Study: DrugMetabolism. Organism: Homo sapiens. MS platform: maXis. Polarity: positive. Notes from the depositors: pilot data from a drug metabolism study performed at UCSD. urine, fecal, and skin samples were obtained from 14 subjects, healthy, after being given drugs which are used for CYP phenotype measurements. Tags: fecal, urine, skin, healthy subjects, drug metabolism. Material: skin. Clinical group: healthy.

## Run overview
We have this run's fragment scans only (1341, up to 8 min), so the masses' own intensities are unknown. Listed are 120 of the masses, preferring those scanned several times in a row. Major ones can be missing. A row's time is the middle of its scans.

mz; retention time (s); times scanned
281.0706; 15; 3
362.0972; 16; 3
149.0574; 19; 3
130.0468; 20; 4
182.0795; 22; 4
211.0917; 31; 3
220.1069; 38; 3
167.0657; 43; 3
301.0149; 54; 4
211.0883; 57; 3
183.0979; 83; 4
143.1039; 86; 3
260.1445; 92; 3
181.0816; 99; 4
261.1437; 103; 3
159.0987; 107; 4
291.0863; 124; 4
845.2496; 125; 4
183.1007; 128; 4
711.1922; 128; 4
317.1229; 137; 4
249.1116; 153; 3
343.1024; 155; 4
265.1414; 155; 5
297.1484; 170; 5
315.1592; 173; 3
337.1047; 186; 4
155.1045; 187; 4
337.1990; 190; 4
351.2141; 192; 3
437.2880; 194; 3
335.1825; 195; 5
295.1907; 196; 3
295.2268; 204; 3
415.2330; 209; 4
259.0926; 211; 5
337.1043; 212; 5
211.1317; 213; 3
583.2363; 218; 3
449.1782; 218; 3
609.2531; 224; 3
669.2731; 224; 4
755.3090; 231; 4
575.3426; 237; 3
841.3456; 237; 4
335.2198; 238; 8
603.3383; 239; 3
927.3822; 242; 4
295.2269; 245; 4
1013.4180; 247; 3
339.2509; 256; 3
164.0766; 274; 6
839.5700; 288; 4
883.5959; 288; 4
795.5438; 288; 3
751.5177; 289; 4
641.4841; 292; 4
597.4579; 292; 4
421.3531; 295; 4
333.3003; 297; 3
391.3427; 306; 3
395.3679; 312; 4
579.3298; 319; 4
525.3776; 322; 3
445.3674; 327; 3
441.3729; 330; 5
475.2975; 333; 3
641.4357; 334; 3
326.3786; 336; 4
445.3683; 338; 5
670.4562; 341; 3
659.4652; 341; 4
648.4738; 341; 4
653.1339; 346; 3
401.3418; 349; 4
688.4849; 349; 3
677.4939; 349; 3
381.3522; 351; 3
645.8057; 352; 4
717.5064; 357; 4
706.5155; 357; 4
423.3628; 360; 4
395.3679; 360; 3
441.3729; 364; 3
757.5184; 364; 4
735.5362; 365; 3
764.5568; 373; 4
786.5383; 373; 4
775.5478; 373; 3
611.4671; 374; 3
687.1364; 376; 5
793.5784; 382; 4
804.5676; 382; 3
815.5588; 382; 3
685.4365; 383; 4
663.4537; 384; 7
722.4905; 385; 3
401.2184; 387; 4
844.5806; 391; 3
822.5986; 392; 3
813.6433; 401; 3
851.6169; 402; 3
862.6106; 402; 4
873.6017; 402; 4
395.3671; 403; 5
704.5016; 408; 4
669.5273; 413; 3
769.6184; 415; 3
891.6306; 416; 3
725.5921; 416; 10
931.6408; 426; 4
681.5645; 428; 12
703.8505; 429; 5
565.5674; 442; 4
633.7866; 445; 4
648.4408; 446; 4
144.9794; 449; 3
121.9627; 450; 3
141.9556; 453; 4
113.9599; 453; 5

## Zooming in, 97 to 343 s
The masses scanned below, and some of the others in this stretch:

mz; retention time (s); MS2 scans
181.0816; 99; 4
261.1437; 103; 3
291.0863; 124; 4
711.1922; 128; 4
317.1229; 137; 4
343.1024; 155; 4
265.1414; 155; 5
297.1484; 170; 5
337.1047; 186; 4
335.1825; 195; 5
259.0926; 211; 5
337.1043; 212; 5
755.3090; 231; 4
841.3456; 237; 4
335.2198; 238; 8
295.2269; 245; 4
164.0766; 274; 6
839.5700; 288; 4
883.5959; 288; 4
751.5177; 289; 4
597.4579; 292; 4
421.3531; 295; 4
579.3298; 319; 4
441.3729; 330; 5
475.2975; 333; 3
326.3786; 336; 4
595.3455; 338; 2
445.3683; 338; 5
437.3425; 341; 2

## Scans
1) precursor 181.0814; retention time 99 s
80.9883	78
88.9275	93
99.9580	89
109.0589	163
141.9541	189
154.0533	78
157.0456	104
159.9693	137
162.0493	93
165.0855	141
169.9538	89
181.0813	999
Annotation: Likely inorganic or metal-containing ion. A better scan would help confirm this. Estimated probability 0.66.

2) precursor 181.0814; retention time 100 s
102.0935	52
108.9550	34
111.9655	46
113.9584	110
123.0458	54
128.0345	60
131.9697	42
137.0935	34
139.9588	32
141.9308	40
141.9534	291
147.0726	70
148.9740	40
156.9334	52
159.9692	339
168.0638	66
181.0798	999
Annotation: Likely inorganic or metal-containing ion. A better scan would help confirm this. Estimated probability 0.69.

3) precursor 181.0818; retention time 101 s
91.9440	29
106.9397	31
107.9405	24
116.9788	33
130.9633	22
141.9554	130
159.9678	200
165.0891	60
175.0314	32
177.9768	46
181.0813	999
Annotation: Likely inorganic or metal-containing ion. A better scan would help confirm this. Estimated probability 0.69.

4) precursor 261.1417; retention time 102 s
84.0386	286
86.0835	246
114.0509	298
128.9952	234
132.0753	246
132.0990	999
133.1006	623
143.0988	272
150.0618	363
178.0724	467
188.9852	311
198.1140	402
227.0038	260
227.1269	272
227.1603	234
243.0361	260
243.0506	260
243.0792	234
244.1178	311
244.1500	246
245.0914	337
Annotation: Tentative composition C11H21N2O5+. A better scan would help confirm this.

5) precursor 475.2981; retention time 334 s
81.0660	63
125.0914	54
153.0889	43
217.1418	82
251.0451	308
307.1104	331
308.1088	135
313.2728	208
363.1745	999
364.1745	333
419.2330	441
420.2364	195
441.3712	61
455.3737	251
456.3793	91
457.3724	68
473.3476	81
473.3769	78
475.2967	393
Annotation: Ion formula C28H44O4P+; adduct and structure open. A better scan would help confirm this. Estimated probability 0.93.
Annotated peaks: 251.0451: C12H12O4P+; 307.1104: C16H20O4P+ (C12H24 lost); 419.2330: C24H36O4P+ (C4H8 lost); 475.2967: C28H44O4P+ (precursor)

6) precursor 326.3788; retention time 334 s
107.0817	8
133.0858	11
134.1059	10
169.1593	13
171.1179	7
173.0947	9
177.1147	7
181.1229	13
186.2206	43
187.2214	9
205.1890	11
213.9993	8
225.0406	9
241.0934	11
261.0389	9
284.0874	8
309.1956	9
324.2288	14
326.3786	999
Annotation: Tentatively Didecyl-dimethylammonium, CCCCCCCCCC[N+](C)(C)CCCCCCCCCC or a related isomer (C22H48N, [M]+).

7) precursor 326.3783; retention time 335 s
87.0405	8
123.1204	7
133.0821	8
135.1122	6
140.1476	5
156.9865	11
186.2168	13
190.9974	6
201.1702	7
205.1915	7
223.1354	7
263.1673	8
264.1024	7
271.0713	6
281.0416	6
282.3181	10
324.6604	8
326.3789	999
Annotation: Ion formula C22H48N+; adduct and structure open. A better scan would help confirm this.

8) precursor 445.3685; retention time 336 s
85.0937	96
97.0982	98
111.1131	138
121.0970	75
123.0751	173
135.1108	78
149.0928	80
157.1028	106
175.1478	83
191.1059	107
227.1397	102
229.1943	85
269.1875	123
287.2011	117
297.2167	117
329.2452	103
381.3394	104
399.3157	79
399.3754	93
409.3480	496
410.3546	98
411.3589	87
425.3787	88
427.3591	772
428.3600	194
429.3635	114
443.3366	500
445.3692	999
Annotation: Tentative composition C29H49O3+.

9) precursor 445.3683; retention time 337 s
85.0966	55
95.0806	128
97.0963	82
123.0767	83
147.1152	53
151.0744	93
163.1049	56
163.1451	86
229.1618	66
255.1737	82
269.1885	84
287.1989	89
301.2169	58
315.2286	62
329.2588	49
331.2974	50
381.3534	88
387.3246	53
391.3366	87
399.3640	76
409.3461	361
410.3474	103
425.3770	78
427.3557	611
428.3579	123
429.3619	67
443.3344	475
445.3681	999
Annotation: Tentative composition C29H49O3+. Estimated probability 0.88.
Chance of each structure for C29H48O3 [M+H]+: 24-ethylcholesta-7,22E-diene-3beta,5alpha,6beta-triol, CCC(C=CC(C)C1CCC2C3=CC(O)C4(O)CC(O)CCC4(C)C3CCC21C)C(C)C: 14%; 3b,5-dihydroxy-5a-stigmast-7-en-6-one, CCC(CCC(C)C1CCC2C3=CC(=O)C4(O)CC(O)CCC4(C)C3CCC21C)C(C)C: 4%; CCC(CCC(C)C1CCC23OC24CC2OC25CC(O)CCC5(C)C4CCC13C)C(C)C (in silico): 3%; not listed: 79%
Annotated peaks: 147.1152: C11H15+; 151.0744: C9H11O2+; 287.1989: C19H27O2+ (C10H22O lost); 301.2169: C20H29O2+ (C9H20O lost); 315.2286: C21H31O2+ (C8H18O lost); 331.2974: C23H39O+ (C6H10O2 lost); 381.3534: C28H45+ (CH2O2 + H2O lost); 387.3246: C26H43O2+ (C3H6O lost); 391.3366: C29H43+ (3 H2O lost); 399.3640: C28H47O+ (CH2O2 lost); 409.3461: C29H45O+ (2 H2O lost); 427.3557: C29H47O2+ (H2O lost); 445.3681: C29H49O3+ (precursor)

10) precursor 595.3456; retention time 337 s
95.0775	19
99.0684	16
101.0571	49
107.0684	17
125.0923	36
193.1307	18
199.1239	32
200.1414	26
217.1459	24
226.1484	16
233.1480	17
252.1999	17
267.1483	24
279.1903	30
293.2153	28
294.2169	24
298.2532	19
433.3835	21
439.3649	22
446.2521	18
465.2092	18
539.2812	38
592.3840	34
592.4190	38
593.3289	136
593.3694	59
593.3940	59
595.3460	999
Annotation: Tentative composition C30H52NaO10+. Another ion of the same compound would help confirm this.

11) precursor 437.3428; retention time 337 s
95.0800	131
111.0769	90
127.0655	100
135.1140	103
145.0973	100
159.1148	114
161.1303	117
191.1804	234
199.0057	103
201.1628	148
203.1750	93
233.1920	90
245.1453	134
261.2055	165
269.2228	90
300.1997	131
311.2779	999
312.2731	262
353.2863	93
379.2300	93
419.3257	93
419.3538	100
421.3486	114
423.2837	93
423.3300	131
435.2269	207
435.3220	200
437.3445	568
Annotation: Tentative composition C30H45O2+. A better scan would help confirm this. Some main peaks are unassigned, so the spectrum may be mixed.

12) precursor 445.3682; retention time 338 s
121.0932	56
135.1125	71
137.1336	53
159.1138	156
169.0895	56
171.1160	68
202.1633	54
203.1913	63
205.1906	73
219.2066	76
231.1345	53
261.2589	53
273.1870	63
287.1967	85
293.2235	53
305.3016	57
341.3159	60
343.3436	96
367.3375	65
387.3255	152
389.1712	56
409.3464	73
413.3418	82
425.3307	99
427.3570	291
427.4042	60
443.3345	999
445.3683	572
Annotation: Tentative composition C29H49O3+.

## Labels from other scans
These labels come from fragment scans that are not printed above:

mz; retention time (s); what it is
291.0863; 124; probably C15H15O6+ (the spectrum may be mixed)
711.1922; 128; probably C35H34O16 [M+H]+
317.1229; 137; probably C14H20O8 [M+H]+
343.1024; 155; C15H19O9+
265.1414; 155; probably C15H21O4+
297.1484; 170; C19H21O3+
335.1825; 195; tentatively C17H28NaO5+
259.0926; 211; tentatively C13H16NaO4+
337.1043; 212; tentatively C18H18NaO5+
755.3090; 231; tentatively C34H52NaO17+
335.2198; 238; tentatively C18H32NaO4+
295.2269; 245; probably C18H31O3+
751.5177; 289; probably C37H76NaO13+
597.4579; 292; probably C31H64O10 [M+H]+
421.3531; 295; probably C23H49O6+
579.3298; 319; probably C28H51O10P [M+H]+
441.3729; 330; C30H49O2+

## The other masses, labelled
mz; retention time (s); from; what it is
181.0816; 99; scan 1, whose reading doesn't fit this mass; unassigned
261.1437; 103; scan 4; tentatively C11H21N2O5+
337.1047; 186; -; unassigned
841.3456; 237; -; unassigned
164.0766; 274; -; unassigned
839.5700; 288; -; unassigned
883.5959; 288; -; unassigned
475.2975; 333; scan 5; probably C28H44O4P+
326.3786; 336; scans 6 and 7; tentatively Didecyl-dimethylammonium or an isomer, C22H48N [M]+, usually a lab contaminant
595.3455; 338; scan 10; tentatively C30H52NaO10+
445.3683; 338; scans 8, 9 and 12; tentatively C29H49O3+
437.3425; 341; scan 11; tentatively C30H45O2+ (the spectrum may be mixed)